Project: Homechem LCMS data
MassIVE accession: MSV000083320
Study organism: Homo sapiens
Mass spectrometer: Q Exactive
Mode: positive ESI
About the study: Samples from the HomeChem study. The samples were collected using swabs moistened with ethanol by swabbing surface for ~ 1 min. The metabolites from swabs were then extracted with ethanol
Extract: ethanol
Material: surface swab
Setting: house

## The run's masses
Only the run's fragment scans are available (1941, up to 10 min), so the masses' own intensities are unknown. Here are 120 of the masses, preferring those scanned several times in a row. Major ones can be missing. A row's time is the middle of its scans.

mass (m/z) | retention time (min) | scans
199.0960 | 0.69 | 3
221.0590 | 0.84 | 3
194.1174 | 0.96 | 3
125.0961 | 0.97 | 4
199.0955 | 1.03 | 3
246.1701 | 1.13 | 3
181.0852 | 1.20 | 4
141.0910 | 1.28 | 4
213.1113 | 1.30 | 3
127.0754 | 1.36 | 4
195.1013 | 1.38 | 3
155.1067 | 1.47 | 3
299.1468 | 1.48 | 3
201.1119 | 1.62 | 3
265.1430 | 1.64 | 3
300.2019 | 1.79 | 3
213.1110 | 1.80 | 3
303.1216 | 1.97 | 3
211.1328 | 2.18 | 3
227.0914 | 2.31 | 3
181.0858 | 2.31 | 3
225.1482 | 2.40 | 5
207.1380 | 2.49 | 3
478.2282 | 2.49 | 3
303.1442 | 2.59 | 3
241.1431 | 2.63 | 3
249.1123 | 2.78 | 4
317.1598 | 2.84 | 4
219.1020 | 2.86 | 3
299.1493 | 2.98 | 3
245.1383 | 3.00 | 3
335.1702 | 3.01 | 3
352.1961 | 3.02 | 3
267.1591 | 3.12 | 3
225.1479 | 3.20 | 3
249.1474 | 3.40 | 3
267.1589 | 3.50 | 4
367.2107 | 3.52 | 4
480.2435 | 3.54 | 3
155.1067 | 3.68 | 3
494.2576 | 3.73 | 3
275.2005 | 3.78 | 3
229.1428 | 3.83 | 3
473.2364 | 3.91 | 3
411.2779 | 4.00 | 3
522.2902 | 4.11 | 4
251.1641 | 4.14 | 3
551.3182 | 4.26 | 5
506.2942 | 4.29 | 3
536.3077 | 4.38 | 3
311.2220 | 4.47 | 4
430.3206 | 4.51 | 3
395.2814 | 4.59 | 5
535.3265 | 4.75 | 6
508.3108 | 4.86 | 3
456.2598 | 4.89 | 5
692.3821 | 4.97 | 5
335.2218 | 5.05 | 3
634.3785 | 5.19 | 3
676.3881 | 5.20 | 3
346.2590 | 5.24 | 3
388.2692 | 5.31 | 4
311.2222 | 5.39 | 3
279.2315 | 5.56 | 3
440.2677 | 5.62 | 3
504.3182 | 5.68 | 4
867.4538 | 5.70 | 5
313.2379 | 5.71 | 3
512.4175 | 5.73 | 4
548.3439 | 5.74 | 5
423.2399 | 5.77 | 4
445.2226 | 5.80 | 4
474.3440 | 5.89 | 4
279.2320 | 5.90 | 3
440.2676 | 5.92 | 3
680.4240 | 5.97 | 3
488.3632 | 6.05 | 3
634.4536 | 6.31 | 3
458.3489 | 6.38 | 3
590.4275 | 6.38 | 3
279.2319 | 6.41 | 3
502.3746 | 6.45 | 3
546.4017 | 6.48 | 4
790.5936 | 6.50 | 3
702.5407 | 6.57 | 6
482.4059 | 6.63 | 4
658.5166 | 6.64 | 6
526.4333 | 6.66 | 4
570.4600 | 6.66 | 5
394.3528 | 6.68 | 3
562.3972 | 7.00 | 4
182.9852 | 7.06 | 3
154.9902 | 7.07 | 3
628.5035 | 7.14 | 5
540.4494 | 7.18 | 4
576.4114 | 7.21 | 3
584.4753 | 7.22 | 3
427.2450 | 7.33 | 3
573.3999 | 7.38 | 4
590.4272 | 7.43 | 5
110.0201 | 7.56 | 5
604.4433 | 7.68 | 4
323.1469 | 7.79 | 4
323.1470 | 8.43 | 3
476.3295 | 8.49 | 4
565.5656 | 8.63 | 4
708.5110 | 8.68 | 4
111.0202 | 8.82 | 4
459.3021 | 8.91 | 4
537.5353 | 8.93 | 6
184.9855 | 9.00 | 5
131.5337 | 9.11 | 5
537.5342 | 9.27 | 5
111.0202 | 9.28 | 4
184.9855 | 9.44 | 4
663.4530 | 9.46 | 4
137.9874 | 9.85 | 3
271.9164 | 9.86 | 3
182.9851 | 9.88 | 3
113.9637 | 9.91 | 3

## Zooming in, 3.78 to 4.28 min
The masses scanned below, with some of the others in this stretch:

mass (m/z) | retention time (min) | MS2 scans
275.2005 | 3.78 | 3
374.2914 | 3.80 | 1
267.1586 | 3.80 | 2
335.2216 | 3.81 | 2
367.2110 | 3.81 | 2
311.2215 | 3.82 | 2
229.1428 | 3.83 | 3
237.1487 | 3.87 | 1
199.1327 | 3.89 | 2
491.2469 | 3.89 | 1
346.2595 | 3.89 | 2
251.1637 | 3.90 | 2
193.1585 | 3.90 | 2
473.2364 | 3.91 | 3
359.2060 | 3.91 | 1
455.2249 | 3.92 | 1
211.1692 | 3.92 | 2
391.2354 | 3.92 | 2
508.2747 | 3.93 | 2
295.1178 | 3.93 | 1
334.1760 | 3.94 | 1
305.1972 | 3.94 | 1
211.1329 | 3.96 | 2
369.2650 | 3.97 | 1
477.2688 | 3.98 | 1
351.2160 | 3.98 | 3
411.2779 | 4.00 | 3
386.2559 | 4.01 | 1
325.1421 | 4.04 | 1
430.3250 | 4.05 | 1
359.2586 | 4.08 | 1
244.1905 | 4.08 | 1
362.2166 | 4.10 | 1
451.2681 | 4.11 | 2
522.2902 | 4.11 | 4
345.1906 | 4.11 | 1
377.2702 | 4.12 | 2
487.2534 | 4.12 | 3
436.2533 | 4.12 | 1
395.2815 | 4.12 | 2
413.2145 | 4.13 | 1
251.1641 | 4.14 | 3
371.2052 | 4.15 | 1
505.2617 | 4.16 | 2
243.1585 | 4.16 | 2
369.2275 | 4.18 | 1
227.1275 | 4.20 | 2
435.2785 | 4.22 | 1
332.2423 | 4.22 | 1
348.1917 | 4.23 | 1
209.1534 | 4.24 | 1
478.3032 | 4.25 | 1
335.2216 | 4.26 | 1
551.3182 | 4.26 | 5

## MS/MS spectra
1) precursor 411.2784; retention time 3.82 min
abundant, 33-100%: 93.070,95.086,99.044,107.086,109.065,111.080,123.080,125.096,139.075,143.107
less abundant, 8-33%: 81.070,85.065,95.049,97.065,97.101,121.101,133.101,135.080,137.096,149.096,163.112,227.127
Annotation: By mass alone: 163.112 C11H15O+, 149.096 C10H13O+, 143.107 C8H15O2+, 137.096 C9H13O+, 133.101 C10H13+, 111.080 C7H11O+, 109.065 C7H9O+, 107.086 C8H11+, 99.044 C5H7O2+, 97.101 C7H13+, 97.065 C6H9O+, 95.086 C7H11+, 95.049 C6H7O+, 93.070 C7H9+, 85.065 C5H9O+, 81.070 C6H9+. No confident formula. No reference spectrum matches.

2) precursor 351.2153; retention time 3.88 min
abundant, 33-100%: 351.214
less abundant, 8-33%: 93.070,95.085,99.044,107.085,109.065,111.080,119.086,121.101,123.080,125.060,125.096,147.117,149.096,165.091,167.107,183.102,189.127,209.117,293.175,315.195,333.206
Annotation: Neutral losses: H2O to 333.206, 2 H2O to 315.195. By mass alone: 165.091 C10H13O2+, 149.096 C10H13O+, 147.117 C11H15+, 125.060 C7H9O2+, 119.086 C9H11+, 111.080 C7H11O+, 109.065 C7H9O+, 107.085 C8H11+, 99.044 C5H7O2+, 95.085 C7H11+, 93.070 C7H9+. No confident formula. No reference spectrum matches. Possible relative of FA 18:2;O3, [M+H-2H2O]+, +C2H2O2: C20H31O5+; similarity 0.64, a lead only.

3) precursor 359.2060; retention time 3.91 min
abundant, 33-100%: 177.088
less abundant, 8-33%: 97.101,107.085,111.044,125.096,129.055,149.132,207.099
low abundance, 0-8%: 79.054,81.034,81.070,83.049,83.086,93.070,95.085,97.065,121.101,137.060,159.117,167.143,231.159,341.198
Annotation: Ion formula probably C18H31O7+. Another ion of the same compound would help confirm this. Some main peaks are unassigned, so the spectrum may be mixed.

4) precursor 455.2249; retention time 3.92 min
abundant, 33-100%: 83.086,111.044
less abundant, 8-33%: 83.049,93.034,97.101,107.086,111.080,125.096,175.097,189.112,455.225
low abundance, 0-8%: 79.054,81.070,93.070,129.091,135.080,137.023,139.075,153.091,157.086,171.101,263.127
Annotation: Ion formula probably C21H36NaO9+. This spectrum alone may not be enough to confirm it.
Annotated peaks: 79.054 = C6H7+ | 81.070 = C6H9+ | 83.049 = C5H7O+ | 83.086 = C6H11+ | 93.034 = C6H5O+ | 93.070 = C7H9+ | 97.101 = C7H13+ | 107.086 = C8H11+ | 111.044 = C6H7O2+ | 111.080 = C7H11O+ | 139.075 = C8H11O2+ | 153.091 = C9H13O2+ | 157.086 = C8H13O3+ | 175.097 = C8H15O4+ | 189.112 = C9H17O4+ | 455.225 = C21H36NaO9+ (precursor)

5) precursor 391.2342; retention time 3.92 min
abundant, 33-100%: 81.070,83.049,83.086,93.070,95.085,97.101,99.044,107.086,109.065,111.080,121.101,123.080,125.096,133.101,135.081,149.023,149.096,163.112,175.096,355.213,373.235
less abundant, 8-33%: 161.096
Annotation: Ion formula probably C19H35O8+.
Annotated peaks: 81.070 = C6H9+ | 83.049 = C5H7O+ | 83.086 = C6H11+ | 93.070 = C7H9+ | 95.085 = C7H11+ | 97.101 = C7H13+ | 99.044 = C5H7O2+ | 107.086 = C8H11+ | 109.065 = C7H9O+ | 111.080 = C7H11O+ | 133.101 = C10H13+ | 149.023 = C8H5O3+ | 149.096 = C10H13O+ | 161.096 = C11H13O+ | 163.112 = C11H15O+ | 175.096 = C8H15O4+ | 355.213 = C19H31O6+

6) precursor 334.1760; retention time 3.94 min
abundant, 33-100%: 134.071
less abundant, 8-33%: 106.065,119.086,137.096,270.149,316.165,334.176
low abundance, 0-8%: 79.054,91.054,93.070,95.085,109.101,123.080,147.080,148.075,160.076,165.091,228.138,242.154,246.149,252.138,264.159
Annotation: Ion C17H24N3O4+, likely [M+H]+ of C17H23N3O4; structure open.
Annotated peaks: 95.085 = C7H11+ | 106.065 = C7H8N+ | 119.086 = C9H11+ | 134.071 = C7H8N3+ | 137.096 = C9H13O+ | 246.149 = C15H20NO2+ | 316.165 = C17H22N3O3+ | 334.176 = C17H24N3O4+ (precursor)

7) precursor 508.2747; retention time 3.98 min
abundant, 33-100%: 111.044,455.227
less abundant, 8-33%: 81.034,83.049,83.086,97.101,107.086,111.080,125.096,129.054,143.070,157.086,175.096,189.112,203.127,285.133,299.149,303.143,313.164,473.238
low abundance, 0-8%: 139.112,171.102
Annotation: Ion C23H42NO11+, likely [M+NH4]+ of C23H38O11; structure open. Likely class: Carboxylic acids and derivatives.
Annotated peaks: 81.034 = C5H5O+ | 83.049 = C5H7O+ | 83.086 = C6H11+ | 97.101 = C7H13+ | 107.086 = C8H11+ | 111.044 = C6H7O2+ | 111.080 = C7H11O+ | 129.054 = C6H9O3+ | 139.112 = C9H15O+ | 143.070 = C7H11O3+ | 157.086 = C8H13O3+ | 171.102 = C9H15O3+ | 175.096 = C8H15O4+ | 189.112 = C9H17O4+ | 203.127 = C10H19O4+ | 285.133 = C14H21O6+ | 299.149 = C15H23O6+ | 303.143 = C14H23O7+ | 313.164 = C16H25O6+ | 455.227 = C23H35O9+ | 473.238 = C23H37O10+

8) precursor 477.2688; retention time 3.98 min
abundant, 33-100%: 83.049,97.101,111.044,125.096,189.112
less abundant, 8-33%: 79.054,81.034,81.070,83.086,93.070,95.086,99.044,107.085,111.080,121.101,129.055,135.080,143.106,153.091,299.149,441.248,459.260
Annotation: The ion is C23H41O10+.
Annotated peaks: 79.054 = C6H7+ | 81.034 = C5H5O+ | 81.070 = C6H9+ | 83.049 = C5H7O+ | 83.086 = C6H11+ | 93.070 = C7H9+ | 95.086 = C7H11+ | 97.101 = C7H13+ | 99.044 = C5H7O2+ | 107.085 = C8H11+ | 111.044 = C6H7O2+ | 111.080 = C7H11O+ | 129.055 = C6H9O3+ | 143.106 = C8H15O2+ | 153.091 = C9H13O2+ | 189.112 = C9H17O4+ | 299.149 = C15H23O6+ | 441.248 = C23H37O8+ | 459.260 = C23H39O9+

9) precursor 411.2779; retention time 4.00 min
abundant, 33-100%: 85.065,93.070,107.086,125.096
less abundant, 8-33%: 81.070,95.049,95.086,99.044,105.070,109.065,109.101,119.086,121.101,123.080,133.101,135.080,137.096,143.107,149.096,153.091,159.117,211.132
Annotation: By mass alone: 159.117 C12H15+, 153.091 C9H13O2+, 149.096 C10H13O+, 143.107 C8H15O2+, 137.096 C9H13O+, 133.101 C10H13+, 119.086 C9H11+, 109.101 C8H13+, 109.065 C7H9O+, 107.086 C8H11+, 105.070 C8H9+, 99.044 C5H7O2+, 95.086 C7H11+, 95.049 C6H7O+, 93.070 C7H9+, 85.065 C5H9O+, 81.070 C6H9+. No confident formula. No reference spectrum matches.

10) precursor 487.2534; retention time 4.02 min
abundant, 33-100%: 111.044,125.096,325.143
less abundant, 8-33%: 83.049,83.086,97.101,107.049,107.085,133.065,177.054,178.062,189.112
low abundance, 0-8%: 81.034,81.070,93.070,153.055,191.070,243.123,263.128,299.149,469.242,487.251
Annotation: Ion formula probably C24H39O10+.
Ranked candidates for C24H38O10 [M+H]+: O=C(O)CCCCCCCC(=O)OC1COC2C(OC(=O)CCCCCCCC(=O)O)COC12 (in silico): 18% | not listed: 82%
Annotated peaks: 81.034 = C5H5O+ | 81.070 = C6H9+ | 83.049 = C5H7O+ | 83.086 = C6H11+ | 93.070 = C7H9+ | 97.101 = C7H13+ | 107.049 = C7H7O+ | 107.085 = C8H11+ | 111.044 = C6H7O2+ | 133.065 = C9H9O+ | 153.055 = C8H9O3+ | 177.054 = C10H9O3+ | 189.112 = C9H17O4+ | 191.070 = C11H11O3+ | 243.123 = C12H19O5+ | 263.128 = C15H19O4+ | 299.149 = C15H23O6+ | 487.251 = C24H39O10+ (precursor)

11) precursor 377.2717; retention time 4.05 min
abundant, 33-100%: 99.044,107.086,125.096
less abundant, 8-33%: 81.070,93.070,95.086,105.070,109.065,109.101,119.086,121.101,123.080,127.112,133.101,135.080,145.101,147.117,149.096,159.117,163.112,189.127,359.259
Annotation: Ranked ion formulas (unconfirmed): C20H41O4S+, score 0.88. Top candidate: [M+H]+ of C20H40O4S. Under C20H41O4S+: fragments: 189.127 C13H17O+, 163.112 C11H15O+, 159.117 C12H15+, 149.096 C10H13O+, 147.117 C11H15+, 145.101 C11H13+, 133.101 C10H13+, 127.112 C8H15O+, 119.086 C9H11+, 109.101 C8H13+, 109.065 C7H9O+, 107.086 C8H11+, 105.070 C8H9+, 99.044 C5H7O2+, 95.086 C7H11+, 93.070 C7H9+, 81.070 C6H9+. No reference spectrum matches.

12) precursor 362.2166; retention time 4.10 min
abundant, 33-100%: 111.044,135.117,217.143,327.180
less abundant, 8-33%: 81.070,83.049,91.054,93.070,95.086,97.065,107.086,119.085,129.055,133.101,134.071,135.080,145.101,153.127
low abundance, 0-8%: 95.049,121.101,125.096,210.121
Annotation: Neutral losses: H2O + NH3 to 327.180. Ranked ion formulas (unconfirmed): C17H32NO7+, score 0.66. Top candidate: [M+NH4]+ of C17H28O7. Under C17H32NO7+: assigned ions: 327.180 C17H27O6+, 217.143 C11H21O4+, 153.127 C10H17O+, 145.101 C11H13+, 135.117 C10H15+, 133.101 C10H13+, 129.055 C6H9O3+, 119.085 C9H11+, 111.044 C6H7O2+, 107.086 C8H11+, 97.065 C6H9O+, 95.086 C7H11+, 95.049 C6H7O+, 93.070 C7H9+, 91.054 C7H7+, 83.049 C5H7O+, 81.070 C6H9+. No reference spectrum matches.

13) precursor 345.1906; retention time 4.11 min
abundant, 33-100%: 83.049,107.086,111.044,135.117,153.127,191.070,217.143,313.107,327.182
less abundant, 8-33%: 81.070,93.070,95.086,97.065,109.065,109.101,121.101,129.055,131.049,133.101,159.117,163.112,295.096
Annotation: The ion is C17H29O7+.
Annotated peaks: 81.070 = C6H9+ | 83.049 = C5H7O+ | 93.070 = C7H9+ | 95.086 = C7H11+ | 97.065 = C6H9O+ | 107.086 = C8H11+ | 109.065 = C7H9O+ | 109.101 = C8H13+ | 111.044 = C6H7O2+ | 129.055 = C6H9O3+ | 131.049 = C9H7O+ | 133.101 = C10H13+ | 135.117 = C10H15+ | 153.127 = C10H17O+ | 159.117 = C12H15+ | 163.112 = C11H15O+ | 217.143 = C11H21O4+

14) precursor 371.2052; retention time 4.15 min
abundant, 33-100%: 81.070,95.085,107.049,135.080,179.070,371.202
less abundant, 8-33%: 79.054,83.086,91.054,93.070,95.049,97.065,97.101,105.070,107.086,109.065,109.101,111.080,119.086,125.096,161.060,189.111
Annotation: By mass alone: 119.086 C9H11+, 111.080 C7H11O+, 109.101 C8H13+, 109.065 C7H9O+, 107.086 C8H11+, 107.049 C7H7O+, 105.070 C8H9+, 97.101 C7H13+, 97.065 C6H9O+, 95.085 C7H11+, 95.049 C6H7O+, 93.070 C7H9+, 91.054 C7H7+, 83.086 C6H11+, 81.070 C6H9+, 79.054 C6H7+. No confident formula. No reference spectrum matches.

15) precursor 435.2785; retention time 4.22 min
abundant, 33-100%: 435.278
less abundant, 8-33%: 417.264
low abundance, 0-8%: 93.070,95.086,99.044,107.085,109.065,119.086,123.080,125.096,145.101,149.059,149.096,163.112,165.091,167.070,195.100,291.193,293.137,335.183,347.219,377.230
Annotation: By mass alone: 165.091 C10H13O2+, 163.112 C11H15O+, 149.096 C10H13O+, 145.101 C11H13+, 119.086 C9H11+, 109.065 C7H9O+, 107.085 C8H11+, 99.044 C5H7O2+, 95.086 C7H11+, 93.070 C7H9+. No confident formula. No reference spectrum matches.

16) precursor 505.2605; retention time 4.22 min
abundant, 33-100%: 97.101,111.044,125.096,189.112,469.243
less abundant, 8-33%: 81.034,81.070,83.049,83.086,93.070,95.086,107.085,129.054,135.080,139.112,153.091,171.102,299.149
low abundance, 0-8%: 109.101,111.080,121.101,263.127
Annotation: By mass alone: 171.102 C9H15O3+, 153.091 C9H13O2+, 139.112 C9H15O+, 129.054 C6H9O3+, 111.080 C7H11O+, 111.044 C6H7O2+, 109.101 C8H13+, 107.085 C8H11+, 97.101 C7H13+, 95.086 C7H11+, 93.070 C7H9+, 83.086 C6H11+, 83.049 C5H7O+, 81.070 C6H9+, 81.034 C5H5O+. Ranked ion formulas (unconfirmed): C28H41O6S+, score 0.40. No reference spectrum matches.

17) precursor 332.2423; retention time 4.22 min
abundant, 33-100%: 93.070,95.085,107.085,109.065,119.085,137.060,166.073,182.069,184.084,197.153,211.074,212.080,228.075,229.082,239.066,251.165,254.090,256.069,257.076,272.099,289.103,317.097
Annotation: Ion formula probably C17H34NO5+. A better scan would help confirm this.

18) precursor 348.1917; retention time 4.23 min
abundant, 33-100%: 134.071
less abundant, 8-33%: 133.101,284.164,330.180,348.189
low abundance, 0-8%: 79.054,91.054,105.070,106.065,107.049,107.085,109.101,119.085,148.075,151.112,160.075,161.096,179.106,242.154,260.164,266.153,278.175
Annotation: Ion C18H26N3O4+, likely [M+H]+ of C18H25N3O4; structure open.
Annotated peaks: 91.054 = C7H7+ | 106.065 = C7H8N+ | 109.101 = C8H13+ | 133.101 = C10H13+ | 134.071 = C7H8N3+ | 151.112 = C10H15O+ | 161.096 = C11H13O+ | 260.164 = C16H22NO2+ | 348.189 = C18H26N3O4+ (precursor)

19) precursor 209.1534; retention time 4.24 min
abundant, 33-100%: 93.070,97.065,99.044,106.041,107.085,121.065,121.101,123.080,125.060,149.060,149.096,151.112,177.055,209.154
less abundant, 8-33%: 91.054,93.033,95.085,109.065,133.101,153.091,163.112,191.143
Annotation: Ion C13H21O2+, likely [M+H]+ of C13H20O2; structure open.
Annotated peaks: 91.054 = C7H7+ | 93.033 = C6H5O+ | 93.070 = C7H9+ | 95.085 = C7H11+ | 97.065 = C6H9O+ | 99.044 = C5H7O2+ | 106.041 = C7H6O+• | 107.085 = C8H11+ | 109.065 = C7H9O+ | 121.065 = C8H9O+ | 125.060 = C7H9O2+ | 133.101 = C10H13+ | 149.096 = C10H13O+ | 151.112 = C10H15O+ | 153.091 = C9H13O2+ | 163.112 = C11H15O+ | 191.143 = C13H19O+ | 209.154 = C13H21O2+ (precursor)

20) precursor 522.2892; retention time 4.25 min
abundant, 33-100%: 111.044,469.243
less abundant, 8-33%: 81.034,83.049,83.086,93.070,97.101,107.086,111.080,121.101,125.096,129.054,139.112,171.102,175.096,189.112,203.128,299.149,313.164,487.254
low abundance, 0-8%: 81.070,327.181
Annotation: Ion C24H44NO11+, likely [M+NH4]+ of C24H40O11; structure open.
Annotated peaks: 81.034 = C5H5O+ | 81.070 = C6H9+ | 83.049 = C5H7O+ | 83.086 = C6H11+ | 93.070 = C7H9+ | 97.101 = C7H13+ | 107.086 = C8H11+ | 111.044 = C6H7O2+ | 111.080 = C7H11O+ | 129.054 = C6H9O3+ | 139.112 = C9H15O+ | 171.102 = C9H15O3+ | 175.096 = C8H15O4+ | 189.112 = C9H17O4+ | 203.128 = C10H19O4+ | 299.149 = C15H23O6+ | 313.164 = C16H25O6+ | 327.181 = C17H27O6+ | 469.243 = C24H37O9+ | 487.254 = C24H39O10+

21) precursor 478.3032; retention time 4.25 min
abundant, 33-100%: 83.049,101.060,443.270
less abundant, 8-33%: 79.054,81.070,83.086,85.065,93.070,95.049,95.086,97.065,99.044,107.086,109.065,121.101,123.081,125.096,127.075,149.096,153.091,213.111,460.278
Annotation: Ion formula probably C23H44NO9+.
Annotated peaks: 79.054 = C6H7+ | 81.070 = C6H9+ | 83.049 = C5H7O+ | 83.086 = C6H11+ | 85.065 = C5H9O+ | 93.070 = C7H9+ | 95.049 = C6H7O+ | 95.086 = C7H11+ | 97.065 = C6H9O+ | 99.044 = C5H7O2+ | 101.060 = C5H9O2+ | 107.086 = C8H11+ | 109.065 = C7H9O+ | 127.075 = C7H11O2+ | 149.096 = C10H13O+ | 153.091 = C9H13O2+ | 213.111 = C11H17O4+

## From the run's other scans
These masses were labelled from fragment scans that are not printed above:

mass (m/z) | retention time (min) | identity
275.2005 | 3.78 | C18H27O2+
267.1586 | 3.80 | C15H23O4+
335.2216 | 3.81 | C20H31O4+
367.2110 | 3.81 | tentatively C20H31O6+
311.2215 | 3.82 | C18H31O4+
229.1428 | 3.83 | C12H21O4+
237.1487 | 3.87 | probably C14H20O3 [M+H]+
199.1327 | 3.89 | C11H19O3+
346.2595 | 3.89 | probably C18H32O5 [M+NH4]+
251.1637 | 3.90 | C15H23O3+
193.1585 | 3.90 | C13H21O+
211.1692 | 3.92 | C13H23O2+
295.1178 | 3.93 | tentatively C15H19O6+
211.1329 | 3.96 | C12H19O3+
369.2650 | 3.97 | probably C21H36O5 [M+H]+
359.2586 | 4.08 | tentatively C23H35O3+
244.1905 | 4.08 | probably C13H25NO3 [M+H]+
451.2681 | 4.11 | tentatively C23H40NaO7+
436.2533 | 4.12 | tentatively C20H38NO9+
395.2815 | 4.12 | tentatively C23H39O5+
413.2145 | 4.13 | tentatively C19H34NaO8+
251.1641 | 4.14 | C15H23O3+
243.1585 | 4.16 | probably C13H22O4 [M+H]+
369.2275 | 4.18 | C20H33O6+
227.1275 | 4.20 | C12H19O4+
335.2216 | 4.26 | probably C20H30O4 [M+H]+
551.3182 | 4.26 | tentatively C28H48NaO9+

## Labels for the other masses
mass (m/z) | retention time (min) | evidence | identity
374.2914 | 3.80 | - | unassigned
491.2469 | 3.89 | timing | probably [M+H]+ of the molecule that gives 508.2747 (C23H38O11)
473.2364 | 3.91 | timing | probably [M+H-H2O]+ of the molecule that gives 508.2747 (C23H38O11)
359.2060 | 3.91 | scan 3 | tentatively C18H31O7+ (the spectrum may be mixed)
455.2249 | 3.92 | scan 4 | tentatively C21H36NaO9+
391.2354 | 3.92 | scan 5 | tentatively C19H35O8+
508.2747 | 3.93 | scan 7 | probably C23H38O11 [M+NH4]+
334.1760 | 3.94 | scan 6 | probably C17H23N3O4 [M+H]+
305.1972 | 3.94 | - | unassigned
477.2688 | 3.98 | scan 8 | C23H41O10+
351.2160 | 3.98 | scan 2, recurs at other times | unassigned (perhaps background, or a peak's tail)
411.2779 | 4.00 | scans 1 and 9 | unassigned
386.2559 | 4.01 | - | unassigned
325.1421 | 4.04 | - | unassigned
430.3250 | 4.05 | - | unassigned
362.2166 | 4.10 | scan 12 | unassigned
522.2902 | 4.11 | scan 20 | probably C24H40O11 [M+NH4]+
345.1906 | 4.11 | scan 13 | C17H29O7+
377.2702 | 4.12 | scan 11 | unassigned
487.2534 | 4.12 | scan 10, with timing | probably [M+H-H2O]+ of the molecule that gives 522.2902 (C24H40O11)
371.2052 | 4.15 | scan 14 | unassigned
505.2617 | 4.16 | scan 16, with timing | probably [M+H]+ of the molecule that gives 522.2902 (C24H40O11)
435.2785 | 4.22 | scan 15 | unassigned
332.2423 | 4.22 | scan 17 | tentatively C17H34NO5+
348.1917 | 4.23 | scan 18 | probably C18H25N3O4 [M+H]+
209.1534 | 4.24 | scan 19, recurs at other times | probably C13H20O2 [M+H]+ (perhaps background, or a peak's tail)
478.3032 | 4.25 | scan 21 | tentatively C23H44NO9+

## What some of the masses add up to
- At 3.93 min, 3 masses probably come from one molecule, C23H38O11: 508.2747 [M+NH4]+, 491.2469 [M+H]+ and 473.2364 [M+H-H2O]+.
- At 4.11 min, 3 masses probably come from one molecule, C24H40O11: 522.2902 [M+NH4]+, 505.2617 [M+H]+ and 487.2534 [M+H-H2O]+.